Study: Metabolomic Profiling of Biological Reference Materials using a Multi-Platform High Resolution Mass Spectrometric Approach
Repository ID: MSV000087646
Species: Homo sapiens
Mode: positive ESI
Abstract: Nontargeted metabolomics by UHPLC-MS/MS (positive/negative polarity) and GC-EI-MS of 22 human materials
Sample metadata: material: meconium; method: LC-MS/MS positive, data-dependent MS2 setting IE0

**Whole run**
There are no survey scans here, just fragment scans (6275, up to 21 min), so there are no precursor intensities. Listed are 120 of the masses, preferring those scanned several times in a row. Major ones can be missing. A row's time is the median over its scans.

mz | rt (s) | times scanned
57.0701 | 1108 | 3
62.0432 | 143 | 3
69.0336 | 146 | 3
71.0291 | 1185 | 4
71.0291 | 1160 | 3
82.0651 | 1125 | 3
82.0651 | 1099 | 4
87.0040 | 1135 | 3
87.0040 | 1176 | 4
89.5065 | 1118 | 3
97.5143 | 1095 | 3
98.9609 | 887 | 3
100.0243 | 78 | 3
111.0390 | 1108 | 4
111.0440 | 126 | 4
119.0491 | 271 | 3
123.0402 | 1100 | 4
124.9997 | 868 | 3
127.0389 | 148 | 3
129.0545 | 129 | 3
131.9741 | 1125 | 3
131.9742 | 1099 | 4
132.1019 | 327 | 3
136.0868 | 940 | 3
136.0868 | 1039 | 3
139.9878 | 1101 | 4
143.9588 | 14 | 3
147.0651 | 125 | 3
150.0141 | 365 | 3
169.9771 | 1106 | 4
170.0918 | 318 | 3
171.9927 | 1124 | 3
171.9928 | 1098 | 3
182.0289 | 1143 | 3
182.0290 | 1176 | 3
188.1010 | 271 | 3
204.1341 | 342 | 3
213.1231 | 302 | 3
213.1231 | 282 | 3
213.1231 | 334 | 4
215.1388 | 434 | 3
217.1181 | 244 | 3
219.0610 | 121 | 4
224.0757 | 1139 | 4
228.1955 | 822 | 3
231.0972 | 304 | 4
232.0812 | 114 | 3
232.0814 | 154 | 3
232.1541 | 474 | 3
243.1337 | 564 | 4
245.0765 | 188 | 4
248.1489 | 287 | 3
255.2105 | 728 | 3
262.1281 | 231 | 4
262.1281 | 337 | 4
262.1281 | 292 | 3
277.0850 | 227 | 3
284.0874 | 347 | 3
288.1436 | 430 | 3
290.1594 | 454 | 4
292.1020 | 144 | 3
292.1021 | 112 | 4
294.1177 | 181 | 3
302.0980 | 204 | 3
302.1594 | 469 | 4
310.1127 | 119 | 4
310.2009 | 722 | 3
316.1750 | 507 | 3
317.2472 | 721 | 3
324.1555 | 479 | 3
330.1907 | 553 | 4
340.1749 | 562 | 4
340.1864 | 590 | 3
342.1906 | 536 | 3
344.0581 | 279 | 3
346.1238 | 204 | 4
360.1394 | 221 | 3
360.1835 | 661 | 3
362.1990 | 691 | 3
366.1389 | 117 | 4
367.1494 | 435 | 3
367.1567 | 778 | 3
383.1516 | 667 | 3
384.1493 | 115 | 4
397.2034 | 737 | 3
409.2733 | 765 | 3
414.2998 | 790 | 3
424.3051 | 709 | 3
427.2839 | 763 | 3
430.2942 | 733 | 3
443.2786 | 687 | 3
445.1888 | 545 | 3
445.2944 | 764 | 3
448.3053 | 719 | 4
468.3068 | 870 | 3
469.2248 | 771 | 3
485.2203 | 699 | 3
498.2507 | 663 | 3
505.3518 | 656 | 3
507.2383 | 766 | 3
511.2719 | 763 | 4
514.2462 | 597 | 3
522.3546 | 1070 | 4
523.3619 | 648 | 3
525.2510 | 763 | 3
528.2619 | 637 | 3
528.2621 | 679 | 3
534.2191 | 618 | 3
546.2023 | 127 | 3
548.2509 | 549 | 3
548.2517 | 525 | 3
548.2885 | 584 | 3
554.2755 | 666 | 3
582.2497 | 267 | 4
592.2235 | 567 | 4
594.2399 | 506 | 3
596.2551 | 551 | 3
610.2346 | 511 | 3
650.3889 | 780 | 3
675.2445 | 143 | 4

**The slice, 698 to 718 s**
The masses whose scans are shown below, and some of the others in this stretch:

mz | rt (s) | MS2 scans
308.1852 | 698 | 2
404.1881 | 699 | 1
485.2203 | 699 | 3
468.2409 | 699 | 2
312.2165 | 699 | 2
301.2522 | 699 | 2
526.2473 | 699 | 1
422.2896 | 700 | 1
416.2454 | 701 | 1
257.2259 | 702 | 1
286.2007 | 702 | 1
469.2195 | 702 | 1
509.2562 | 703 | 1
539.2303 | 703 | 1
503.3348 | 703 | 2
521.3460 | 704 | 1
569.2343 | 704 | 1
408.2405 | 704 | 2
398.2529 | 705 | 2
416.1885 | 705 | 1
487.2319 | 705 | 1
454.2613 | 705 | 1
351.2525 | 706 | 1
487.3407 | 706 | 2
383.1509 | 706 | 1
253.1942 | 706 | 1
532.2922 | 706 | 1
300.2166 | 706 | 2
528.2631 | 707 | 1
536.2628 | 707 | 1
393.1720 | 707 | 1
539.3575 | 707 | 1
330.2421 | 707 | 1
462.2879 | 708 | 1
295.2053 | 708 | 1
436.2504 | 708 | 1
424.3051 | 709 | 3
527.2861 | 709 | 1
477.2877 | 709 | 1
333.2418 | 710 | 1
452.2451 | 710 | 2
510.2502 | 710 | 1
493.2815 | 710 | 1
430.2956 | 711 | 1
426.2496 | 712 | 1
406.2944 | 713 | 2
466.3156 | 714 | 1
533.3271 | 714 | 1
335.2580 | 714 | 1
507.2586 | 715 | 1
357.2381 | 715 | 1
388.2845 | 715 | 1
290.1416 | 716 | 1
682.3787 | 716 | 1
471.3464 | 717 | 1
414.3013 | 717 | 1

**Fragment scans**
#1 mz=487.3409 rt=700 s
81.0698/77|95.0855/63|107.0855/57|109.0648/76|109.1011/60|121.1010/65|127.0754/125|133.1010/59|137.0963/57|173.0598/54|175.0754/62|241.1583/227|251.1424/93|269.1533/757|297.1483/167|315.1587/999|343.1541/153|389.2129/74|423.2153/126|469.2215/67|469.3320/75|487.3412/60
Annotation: Ion formula C30H47O5+; adduct and structure open. Confidence 1.00.
Peak formulas, by exact mass:
  487.3412: C30H47O5+ precursor
  469.3320: C30H45O4+
  315.1587: C19H23O4+
  269.1533: C18H21O2+
  251.1424: C18H19O+
  241.1583: C17H21O+
  175.0754: C11H11O2+
  173.0598: C11H9O2+
  137.0963: C9H13O+
  133.1010: C10H13+
  127.0754: C7H11O2+
  121.1010: C9H13+
  109.1011: C8H13+
  109.0648: C7H9O+
  107.0855: C8H11+
  95.0855: C7H11+
  81.0698: C6H9+

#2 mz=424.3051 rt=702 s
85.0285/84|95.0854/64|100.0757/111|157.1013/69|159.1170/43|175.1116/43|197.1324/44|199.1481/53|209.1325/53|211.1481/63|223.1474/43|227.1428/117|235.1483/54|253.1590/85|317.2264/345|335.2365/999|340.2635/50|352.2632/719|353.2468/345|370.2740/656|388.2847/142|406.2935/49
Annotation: Ion formula C24H42NO5+; adduct and structure open. Confidence 0.97. Likely class: Steroids and steroid derivatives.
Peak formulas, by exact mass:
  406.2935: C24H40NO4+
  388.2847: C24H38NO3+
  370.2740: C24H36NO2+
  353.2468: C24H33O2+
  352.2632: C24H34NO+
  340.2635: C23H34NO+
  335.2365: C24H31O+
  227.1428: C16H19O+
  223.1474: C17H19+
  211.1481: C16H19+
  209.1325: C16H17+
  199.1481: C15H19+
  197.1324: C15H17+
  175.1116: C12H15O+
  159.1170: C12H15+
  157.1013: C12H13+
  100.0757: C5H10NO+
  95.0854: C7H11+
  85.0285: C4H5O2+

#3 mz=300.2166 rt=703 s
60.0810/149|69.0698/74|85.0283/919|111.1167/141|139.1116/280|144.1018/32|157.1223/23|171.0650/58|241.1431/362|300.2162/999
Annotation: Level 3: CAR 9:1 | C16H29NO4 | [M+H]+.
Peak formulas, by exact mass:
  300.2162: C16H30NO4+ precursor
  241.1431: C13H21O4+
  171.0650: C8H11O4+
  139.1116: C9H15O+
  111.1167: C8H15+
  85.0283: C4H5O2+
  69.0698: C5H9+
  60.0810: C3H10N+

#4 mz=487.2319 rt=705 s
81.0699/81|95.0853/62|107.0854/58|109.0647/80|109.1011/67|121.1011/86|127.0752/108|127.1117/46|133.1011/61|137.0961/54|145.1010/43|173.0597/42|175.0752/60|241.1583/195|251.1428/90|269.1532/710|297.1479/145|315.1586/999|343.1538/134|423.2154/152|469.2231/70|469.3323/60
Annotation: Ion formula C27H35O8+; adduct and structure open. Confidence 0.96.
Peak formulas, by exact mass:
  469.2231: C27H33O7+
  423.2154: C26H31O5+
  343.1538: C20H23O5+
  315.1586: C19H23O4+
  297.1479: C19H21O3+
  269.1532: C18H21O2+
  251.1428: C18H19O+
  241.1583: C17H21O+
  175.0752: C11H11O2+
  173.0597: C11H9O2+
  145.1010: C11H13+
  137.0961: C9H13O+
  133.1011: C10H13+
  127.1117: C8H15O+
  127.0752: C7H11O2+
  121.1011: C9H13+
  109.1011: C8H13+
  109.0647: C7H9O+
  107.0854: C8H11+
  95.0853: C7H11+
  81.0699: C6H9+

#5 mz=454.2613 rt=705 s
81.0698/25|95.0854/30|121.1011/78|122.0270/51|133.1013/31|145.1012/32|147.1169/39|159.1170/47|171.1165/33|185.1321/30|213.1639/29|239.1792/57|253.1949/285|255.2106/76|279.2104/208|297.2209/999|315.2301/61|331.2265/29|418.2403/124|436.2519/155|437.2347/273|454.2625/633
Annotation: Ion formula C24H40NO5S+; adduct and structure open. Confidence 0.90. Likely class: Steroids and steroid derivatives.
Peak formulas, by exact mass:
  454.2625: C24H40NO5S+ precursor
  437.2347: C24H37O5S+
  436.2519: C24H38NO4S+
  418.2403: C24H36NO3S+
  297.2209: C21H29O+
  279.2104: C21H27+
  255.2106: C19H27+
  253.1949: C19H25+
  239.1792: C18H23+
  159.1170: C12H15+
  122.0270: C3H8NO2S+
  121.1011: C9H13+

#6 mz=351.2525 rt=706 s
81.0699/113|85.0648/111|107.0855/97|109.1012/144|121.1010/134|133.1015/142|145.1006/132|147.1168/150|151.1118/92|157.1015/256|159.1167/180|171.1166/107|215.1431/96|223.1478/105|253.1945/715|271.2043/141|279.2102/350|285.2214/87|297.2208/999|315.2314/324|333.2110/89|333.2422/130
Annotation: Ion C21H35O4+, likely [M+H]+ of C21H34O4; structure open. Confidence 0.94.
Peak formulas, by exact mass:
  333.2422: C21H33O3+
  315.2314: C21H31O2+
  297.2208: C21H29O+
  285.2214: C20H29O+
  279.2102: C21H27+
  253.1945: C19H25+
  171.1166: C13H15+
  159.1167: C12H15+
  157.1015: C12H13+
  151.1118: C10H15O+
  147.1168: C11H15+
  145.1006: C11H13+
  133.1015: C10H13+
  121.1010: C9H13+
  109.1012: C8H13+
  107.0855: C8H11+
  85.0648: C5H9O+
  81.0699: C6H9+

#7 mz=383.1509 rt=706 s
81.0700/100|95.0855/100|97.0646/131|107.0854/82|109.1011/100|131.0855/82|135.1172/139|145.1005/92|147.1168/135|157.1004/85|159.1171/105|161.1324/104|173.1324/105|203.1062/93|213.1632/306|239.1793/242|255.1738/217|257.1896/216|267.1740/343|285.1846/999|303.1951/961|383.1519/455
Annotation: Best formula C19H26O6S as [M+H]+; not identified further.
Peak formulas, by exact mass:
  383.1519: C19H27O6S+ precursor
  303.1951: C19H27O3+
  285.1846: C19H25O2+
  257.1896: C18H25O+
  255.1738: C18H23O+
  239.1793: C18H23+
  213.1632: C16H21+
  203.1062: C13H15O2+
  173.1324: C13H17+
  161.1324: C12H17+
  159.1171: C12H15+
  157.1004: C12H13+
  147.1168: C11H15+
  145.1005: C11H13+
  135.1172: C10H15+
  131.0855: C10H11+
  109.1011: C8H13+
  107.0854: C8H11+
  97.0646: C6H9O+
  95.0855: C7H11+
  81.0700: C6H9+

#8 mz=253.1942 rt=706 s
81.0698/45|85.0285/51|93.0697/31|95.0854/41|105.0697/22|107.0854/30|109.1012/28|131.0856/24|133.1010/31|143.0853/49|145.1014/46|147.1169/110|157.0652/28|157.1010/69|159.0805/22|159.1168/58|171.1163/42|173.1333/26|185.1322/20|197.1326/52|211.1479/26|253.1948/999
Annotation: Tentative composition C19H25+. Confidence 0.77.
Peak formulas, by exact mass:
  253.1948: C19H25+ precursor
  211.1479: C16H19+
  197.1326: C15H17+
  185.1322: C14H17+
  173.1333: C13H17+
  171.1163: C13H15+
  159.1168: C12H15+
  157.1010: C12H13+
  147.1169: C11H15+
  145.1014: C11H13+
  143.0853: C11H11+
  133.1010: C10H13+
  131.0856: C10H11+
  109.1012: C8H13+
  107.0854: C8H11+
  105.0697: C8H9+
  95.0854: C7H11+
  93.0697: C7H9+
  81.0698: C6H9+

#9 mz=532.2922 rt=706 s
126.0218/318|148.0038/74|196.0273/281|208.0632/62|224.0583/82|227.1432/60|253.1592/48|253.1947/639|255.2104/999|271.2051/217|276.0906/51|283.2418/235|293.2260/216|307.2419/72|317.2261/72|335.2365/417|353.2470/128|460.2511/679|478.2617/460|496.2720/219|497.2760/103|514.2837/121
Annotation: Ion C26H46NO8S+, likely [M+H]+ of C26H45NO8S; structure open. Confidence 0.98.
Peak formulas, by exact mass:
  514.2837: C26H44NO7S+
  496.2720: C26H42NO6S+
  478.2617: C26H40NO5S+
  460.2511: C26H38NO4S+
  353.2470: C24H33O2+
  335.2365: C24H31O+
  317.2261: C24H29+
  307.2419: C23H31+
  283.2418: C21H31+
  276.0906: C11H18NO5S+
  271.2051: C19H27O+
  255.2104: C19H27+
  253.1947: C19H25+
  253.1592: C18H21O+
  227.1432: C16H19O+
  224.0583: C7H14NO5S+
  208.0632: C7H14NO4S+
  196.0273: C5H10NO5S+
  126.0218: C2H8NO3S+

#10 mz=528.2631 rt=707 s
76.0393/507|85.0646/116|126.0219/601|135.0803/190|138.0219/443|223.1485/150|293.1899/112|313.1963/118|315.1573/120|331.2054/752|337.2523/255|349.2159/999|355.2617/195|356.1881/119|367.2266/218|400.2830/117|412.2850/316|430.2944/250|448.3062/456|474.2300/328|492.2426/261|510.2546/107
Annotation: Tentative composition C26H42NO8S+. The call may need more than this one scan. Confidence 0.54.
Peak formulas, by exact mass:
  492.2426: C26H38NO6S+
  474.2300: C26H36NO5S+
  448.3062: C26H42NO5+
  430.2944: C26H40NO4+
  400.2830: C25H38NO3+
  367.2266: C24H31O3+
  356.1881: C18H30NO4S+
  355.2617: C24H35O2+
  349.2159: C24H29O2+
  337.2523: C24H33O+
  331.2054: C24H27O+
  313.1963: C24H25+
  223.1485: C17H19+
  138.0219: C3H8NO3S+
  135.0803: C9H11O+
  126.0219: C2H8NO3S+
  85.0646: C5H9O+
  76.0393: C2H6NO2+

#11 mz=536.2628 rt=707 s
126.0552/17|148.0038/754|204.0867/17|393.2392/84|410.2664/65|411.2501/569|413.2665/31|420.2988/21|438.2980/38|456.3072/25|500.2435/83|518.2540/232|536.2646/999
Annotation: Level 3: C26H43NO7S | [M+Na]+ | CC(CCC(=O)NCCS(=O)(=O)O)C1CCC2C3C(O)CC4CC(=O)CCC4(C)C3CC(O)C12C or isomer.
Peak formulas, by exact mass:
  536.2646: C26H43NNaO7S+ precursor
  411.2501: C24H36NaO4+

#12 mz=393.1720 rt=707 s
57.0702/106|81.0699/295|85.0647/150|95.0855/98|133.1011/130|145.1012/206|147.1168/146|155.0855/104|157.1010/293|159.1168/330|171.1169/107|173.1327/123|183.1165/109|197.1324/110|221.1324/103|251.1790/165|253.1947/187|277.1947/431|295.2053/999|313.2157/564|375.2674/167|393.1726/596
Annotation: Precursor loses SO3 to 313.2157. Formula candidates: C21H29O5S+, score 0.67. If C21H29O5S+: fragments: 313.2157 C21H29O2+, 295.2053 C21H27O+, 253.1947 C19H25+, 251.1790 C19H23+, 221.1324 C17H17+, 197.1324 C15H17+, 183.1165 C14H15+, 173.1327 C13H17+, 171.1169 C13H15+, 159.1168 C12H15+, 157.1010 C12H13+, 155.0855 C12H11+, 147.1168 C11H15+, 145.1012 C11H13+, 133.1011 C10H13+, 95.0855 C7H11+, 85.0647 C5H9O+, 81.0699 C6H9+, 57.0702 C4H9+.

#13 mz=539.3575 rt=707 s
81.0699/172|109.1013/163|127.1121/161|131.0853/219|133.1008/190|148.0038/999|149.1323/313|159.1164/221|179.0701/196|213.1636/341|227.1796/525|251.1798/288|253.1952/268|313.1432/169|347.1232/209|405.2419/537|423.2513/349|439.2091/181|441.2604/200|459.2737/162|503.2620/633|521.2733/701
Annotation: Tentative composition C30H51O8+. Another ion of the same compound would help confirm this. Confidence 0.77.
Peak formulas, by exact mass:
  459.2737: C27H39O6+
  423.2513: C27H35O4+
  253.1952: C19H25+
  251.1798: C19H23+
  227.1796: C17H23+
  213.1636: C16H21+
  179.0701: C10H11O3+
  159.1164: C12H15+
  149.1323: C11H17+
  133.1008: C10H13+
  131.0853: C10H11+
  127.1121: C8H15O+
  109.1013: C8H13+
  81.0699: C6H9+

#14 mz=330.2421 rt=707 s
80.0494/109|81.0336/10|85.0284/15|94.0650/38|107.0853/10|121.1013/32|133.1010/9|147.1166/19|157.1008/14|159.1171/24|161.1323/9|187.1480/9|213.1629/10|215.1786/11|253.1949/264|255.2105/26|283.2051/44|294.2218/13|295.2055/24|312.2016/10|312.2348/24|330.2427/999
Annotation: Ion formula C21H32NO2+; adduct and structure open. Confidence 0.99. Likely class: Steroids and steroid derivatives.
Peak formulas, by exact mass:
  330.2427: C21H32NO2+ precursor
  295.2055: C21H27O+
  294.2218: C21H28N+
  283.2051: C20H27O+
  255.2105: C19H27+
  253.1949: C19H25+
  215.1786: C16H23+
  159.1171: C12H15+
  157.1008: C12H13+
  147.1166: C11H15+
  121.1013: C9H13+
  94.0650: C6H8N+
  85.0284: C4H5O2+
  80.0494: C5H6N+

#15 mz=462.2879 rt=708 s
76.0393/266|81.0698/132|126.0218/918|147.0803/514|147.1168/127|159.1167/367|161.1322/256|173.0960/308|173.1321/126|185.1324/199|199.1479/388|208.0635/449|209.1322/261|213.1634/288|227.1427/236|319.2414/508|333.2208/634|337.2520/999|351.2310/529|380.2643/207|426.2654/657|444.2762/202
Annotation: Fragments with one fitting formula: 173.1321 C13H17+, 161.1322 C12H17+, 159.1167 C12H15+, 147.1168 C11H15+, 81.0698 C6H9+, 76.0393 C2H6NO2+. Formula candidates: C26H41ClN3O2+, score 0.34.

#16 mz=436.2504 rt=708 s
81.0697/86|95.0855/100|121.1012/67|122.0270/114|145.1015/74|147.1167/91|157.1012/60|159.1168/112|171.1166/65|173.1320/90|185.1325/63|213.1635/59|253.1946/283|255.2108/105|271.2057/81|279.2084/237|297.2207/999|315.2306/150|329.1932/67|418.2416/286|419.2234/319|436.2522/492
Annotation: [M+H]+ of C24H37NO4S; a weak lead is CC(=O)C1C(SCC(N)C(=O)O)CC2C3CC=C4CC(O)CCC4(C)C3CCC21C or something close to it. Confidence 0.50.
Peak formulas, by exact mass:
  436.2522: C24H38NO4S+ precursor
  419.2234: C24H35O4S+
  418.2416: C24H36NO3S+
  329.1932: C21H29OS+
  315.2306: C21H31O2+
  297.2207: C21H29O+
  271.2057: C19H27O+
  255.2108: C19H27+
  253.1946: C19H25+
  213.1635: C16H21+
  185.1325: C14H17+
  173.1320: C13H17+
  171.1166: C13H15+
  159.1168: C12H15+
  157.1012: C12H13+
  147.1167: C11H15+
  145.1015: C11H13+
  122.0270: C3H8NO2S+
  121.1012: C9H13+
  95.0855: C7H11+
  81.0697: C6H9+
Possible structures for C24H37NO4S [M+H]+ (probability):
  CC(=O)C1C(SCC(N)C(=O)O)CC2C3CC=C4CC(O)CCC4(C)C3CCC21C (37%)
  other (63%)

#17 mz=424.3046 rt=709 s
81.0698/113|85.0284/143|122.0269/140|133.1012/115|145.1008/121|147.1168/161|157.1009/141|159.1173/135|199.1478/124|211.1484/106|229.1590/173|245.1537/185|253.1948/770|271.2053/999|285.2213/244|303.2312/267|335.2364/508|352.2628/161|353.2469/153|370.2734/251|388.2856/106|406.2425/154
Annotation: Tentative composition C24H42NO5+. Confidence 0.80. Likely class: Steroids and steroid derivatives.
Peak formulas, by exact mass:
  388.2856: C24H38NO3+
  370.2734: C24H36NO2+
  353.2469: C24H33O2+
  352.2628: C24H34NO+
  335.2364: C24H31O+
  303.2312: C20H31O2+
  229.1590: C16H21O+
  211.1484: C16H19+
  199.1478: C15H19+
  159.1173: C12H15+
  157.1009: C12H13+
  147.1168: C11H15+
  145.1008: C11H13+
  133.1012: C10H13+
  85.0284: C4H5O2+
  81.0698: C6H9+

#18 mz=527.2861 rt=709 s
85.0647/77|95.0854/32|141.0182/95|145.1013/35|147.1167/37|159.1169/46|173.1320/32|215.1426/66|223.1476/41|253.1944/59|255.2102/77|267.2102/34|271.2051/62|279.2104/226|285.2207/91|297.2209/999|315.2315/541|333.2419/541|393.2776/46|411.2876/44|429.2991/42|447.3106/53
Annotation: Tentative composition C27H43O10+. Confidence 0.54.
Peak formulas, by exact mass:
  333.2419: C21H33O3+
  315.2315: C21H31O2+
  297.2209: C21H29O+
  285.2207: C20H29O+
  279.2104: C21H27+
  271.2051: C19H27O+
  255.2102: C19H27+
  253.1944: C19H25+
  223.1476: C17H19+
  215.1426: C15H19O+
  159.1169: C12H15+
  141.0182: C6H5O4+
  85.0647: C5H9O+

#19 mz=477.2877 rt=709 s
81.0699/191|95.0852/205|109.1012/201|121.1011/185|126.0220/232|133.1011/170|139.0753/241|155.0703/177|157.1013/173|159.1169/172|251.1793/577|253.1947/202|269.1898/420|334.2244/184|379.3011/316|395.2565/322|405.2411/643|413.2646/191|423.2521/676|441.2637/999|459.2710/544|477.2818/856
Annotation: Fragments with one fitting formula: 159.1169 C12H15+, 157.1013 C12H13+, 155.0703 C8H11O3+, 133.1011 C10H13+, 121.1011 C9H13+, 109.1012 C8H13+, 95.0852 C7H11+, 81.0699 C6H9+.

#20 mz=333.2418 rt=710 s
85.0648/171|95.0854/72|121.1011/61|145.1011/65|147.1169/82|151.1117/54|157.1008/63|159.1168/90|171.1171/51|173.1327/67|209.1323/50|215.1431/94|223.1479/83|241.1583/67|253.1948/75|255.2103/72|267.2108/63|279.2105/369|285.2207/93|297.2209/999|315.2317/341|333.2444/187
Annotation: [M+H]+ of C21H32O3. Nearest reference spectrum Alfaxalone, CC(=O)C1CCC2C3CCC4CC(O)CCC4(C)C3C(=O)CC12C; the fit is partial, so an isomer is as likely.
Peak formulas, by exact mass:
  333.2444: C21H33O3+ precursor
  315.2317: C21H31O2+
  297.2209: C21H29O+
  279.2105: C21H27+
  255.2103: C19H27+
  215.1431: C15H19O+
  173.1327: C13H17+
  171.1171: C13H15+
  159.1168: C12H15+
  157.1008: C12H13+
  151.1117: C10H15O+
  147.1169: C11H15+
  145.1011: C11H13+
  121.1011: C9H13+
  95.0854: C7H11+
  85.0648: C5H9O+

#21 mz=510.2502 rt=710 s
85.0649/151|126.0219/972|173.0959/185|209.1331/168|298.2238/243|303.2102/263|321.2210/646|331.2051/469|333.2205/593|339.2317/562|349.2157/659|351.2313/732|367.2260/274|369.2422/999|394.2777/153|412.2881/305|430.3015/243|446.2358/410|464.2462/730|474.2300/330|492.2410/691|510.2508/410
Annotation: Tentative composition C26H40NO7S+. Confidence 0.55.
Peak formulas, by exact mass:
  510.2508: C26H40NO7S+ precursor
  492.2410: C26H38NO6S+
  474.2300: C26H36NO5S+
  464.2462: C25H38NO5S+
  446.2358: C25H36NO4S+
  394.2777: C23H40NO2S+
  369.2422: C24H33O3+
  367.2260: C24H31O3+
  351.2313: C24H31O2+
  349.2157: C24H29O2+
  339.2317: C23H31O2+
  333.2205: C24H29O+
  331.2051: C24H27O+
  321.2210: C23H29O+
  303.2102: C23H27+
  209.1331: C16H17+
  173.0959: C12H13O+
  126.0219: C2H8NO3S+
  85.0649: C5H9O+
Possible structures for C26H39NO7S [M+H]+ (probability):
  Taurodehydrocholic acid, CC(CCC(=O)NCCS(=O)(=O)O)C1CCC2C3C(=O)CC4CC(=O)CCC4(C)C3CC(=O)C12C (21%)
  other (79%)

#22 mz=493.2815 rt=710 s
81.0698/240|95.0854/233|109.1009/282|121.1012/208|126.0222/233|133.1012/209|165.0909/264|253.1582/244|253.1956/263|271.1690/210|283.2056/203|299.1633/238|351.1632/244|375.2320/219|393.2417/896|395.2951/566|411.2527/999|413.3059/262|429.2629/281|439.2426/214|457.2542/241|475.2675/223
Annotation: Fragments with one fitting formula: 133.1012 C10H13+, 121.1012 C9H13+, 109.1009 C8H13+, 95.0854 C7H11+, 81.0698 C6H9+.

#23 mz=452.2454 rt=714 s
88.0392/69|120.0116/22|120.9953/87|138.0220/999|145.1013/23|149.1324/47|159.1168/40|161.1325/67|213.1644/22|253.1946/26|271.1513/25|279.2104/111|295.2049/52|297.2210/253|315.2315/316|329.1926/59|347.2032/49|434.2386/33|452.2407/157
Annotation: Ion C24H38NO5S+, likely [M+H]+ of C24H37NO5S; structure open. A better scan would help confirm this. Confidence 0.70.
Peak formulas, by exact mass:
  347.2032: C21H31O2S+
  329.1926: C21H29OS+
  315.2315: C21H31O2+
  297.2210: C21H29O+
  295.2049: C21H27O+
  279.2104: C21H27+
  161.1325: C12H17+
  149.1324: C11H17+
  138.0220: C3H8NO3S+
  120.9953: C3H5O3S+
  88.0392: C3H6NO2+

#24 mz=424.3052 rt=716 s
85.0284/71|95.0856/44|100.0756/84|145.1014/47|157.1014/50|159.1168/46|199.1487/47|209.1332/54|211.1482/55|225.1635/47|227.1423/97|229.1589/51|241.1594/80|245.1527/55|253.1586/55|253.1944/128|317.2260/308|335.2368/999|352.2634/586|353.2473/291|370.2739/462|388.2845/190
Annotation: Ion C24H42NO5+, likely [M+H]+ of C24H41NO5; structure open. Confidence 0.80.
Peak formulas, by exact mass:
  388.2845: C24H38NO3+
  370.2739: C24H36NO2+
  353.2473: C24H33O2+
  352.2634: C24H34NO+
  335.2368: C24H31O+
  229.1589: C16H21O+
  227.1423: C16H19O+
  225.1635: C17H21+
  211.1482: C16H19+
  209.1332: C16H17+
  199.1487: C15H19+
  159.1168: C12H15+
  157.1014: C12H13+
  145.1014: C11H13+
  100.0756: C5H10NO+
  95.0856: C7H11+
  85.0284: C4H5O2+
Possible structures (probability):
  CC(CCC(N)=O)C1CCC2C3C(O)C(O)C4CC(O)CCC4(C)C3CC(O)C12C as [M+H]+ (in silico) (6%)
  7-Ketodeoxycholic acid, CC(CCC(=O)O)C1CCC2C3C(=O)CC4CC(O)CCC4(C)C3CC(O)C12C as [M+NH4]+ (4%)
  CC(CCC(=O)O)C1CCC2C3C(CC(O)C12C)C1(C)CCC(O)CC1CC3(N)O as [M+H]+ (3%)
  other (87%)

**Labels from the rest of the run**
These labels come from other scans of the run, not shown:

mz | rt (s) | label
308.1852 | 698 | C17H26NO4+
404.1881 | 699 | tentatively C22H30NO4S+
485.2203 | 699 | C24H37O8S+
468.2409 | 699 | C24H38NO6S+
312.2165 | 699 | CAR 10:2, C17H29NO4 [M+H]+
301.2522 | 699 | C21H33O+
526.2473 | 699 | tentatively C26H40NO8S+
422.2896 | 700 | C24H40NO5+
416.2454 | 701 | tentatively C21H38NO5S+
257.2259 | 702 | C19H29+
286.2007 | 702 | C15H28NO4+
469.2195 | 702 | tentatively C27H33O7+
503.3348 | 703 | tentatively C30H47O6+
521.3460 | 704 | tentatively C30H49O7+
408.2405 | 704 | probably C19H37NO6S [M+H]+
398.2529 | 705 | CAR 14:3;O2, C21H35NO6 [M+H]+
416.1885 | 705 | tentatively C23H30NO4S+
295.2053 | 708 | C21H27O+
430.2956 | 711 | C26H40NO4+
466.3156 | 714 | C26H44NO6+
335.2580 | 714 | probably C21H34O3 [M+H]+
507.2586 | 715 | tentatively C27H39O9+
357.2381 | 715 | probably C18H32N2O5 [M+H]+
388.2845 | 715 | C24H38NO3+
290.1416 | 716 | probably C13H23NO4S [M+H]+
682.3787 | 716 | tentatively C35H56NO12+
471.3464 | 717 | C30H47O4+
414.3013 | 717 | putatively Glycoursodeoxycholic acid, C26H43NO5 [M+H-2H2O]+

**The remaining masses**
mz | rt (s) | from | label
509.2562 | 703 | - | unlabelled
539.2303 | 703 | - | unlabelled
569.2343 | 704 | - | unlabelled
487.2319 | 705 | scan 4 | C27H35O8+
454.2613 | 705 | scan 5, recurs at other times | C24H40NO5S+ (perhaps background, or a peak's tail)
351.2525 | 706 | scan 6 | probably C21H34O4 [M+H]+
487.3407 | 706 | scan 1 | C30H47O5+
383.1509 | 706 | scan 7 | probably C19H26O6S [M+H]+
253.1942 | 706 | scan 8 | tentatively C19H25+
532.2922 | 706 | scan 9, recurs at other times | probably C26H45NO8S [M+H]+ (perhaps background, or a peak's tail)
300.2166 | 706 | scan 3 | CAR 9:1, C16H29NO4 [M+H]+
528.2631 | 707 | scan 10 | tentatively C26H42NO8S+
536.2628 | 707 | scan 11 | tentatively CC(CCC(=O)NCCS(=O)(=O)O)C1CCC2C3C(O)CC4CC(=O)CCC4(C)C3CC(O)C12C or an isomer, C26H43NO7S [M+Na]+
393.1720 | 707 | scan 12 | unlabelled
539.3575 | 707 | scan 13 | tentatively C30H51O8+
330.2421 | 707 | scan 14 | C21H32NO2+
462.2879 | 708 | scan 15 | unlabelled
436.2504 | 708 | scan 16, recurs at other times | tentatively CC(=O)C1C(SCC(N)C(=O)O)CC2C3CC=C4CC(O)CCC4(C)C3CCC21C or an isomer, C24H37NO4S [M+H]+ (perhaps background, or a peak's tail)
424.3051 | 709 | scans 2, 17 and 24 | probably C24H41NO5 [M+H]+
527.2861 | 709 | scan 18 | tentatively C27H43O10+
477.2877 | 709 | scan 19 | unlabelled
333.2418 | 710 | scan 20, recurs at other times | tentatively Alfaxalone or an isomer, C21H32O3 [M+H]+ (perhaps background, or a peak's tail)
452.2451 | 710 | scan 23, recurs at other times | probably C24H37NO5S [M+H]+ (perhaps background, or a peak's tail)
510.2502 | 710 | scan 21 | tentatively C26H40NO7S+
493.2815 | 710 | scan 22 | unlabelled
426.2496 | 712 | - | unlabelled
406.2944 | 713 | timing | probably [M+H-H2O]+ of the molecule that gives 424.3051 (C24H41NO5)
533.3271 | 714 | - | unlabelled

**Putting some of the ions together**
- At 709 s, 2 masses probably come from one molecule, C24H41NO5: 424.3051 [M+H]+ and 406.2944 [M+H-H2O]+.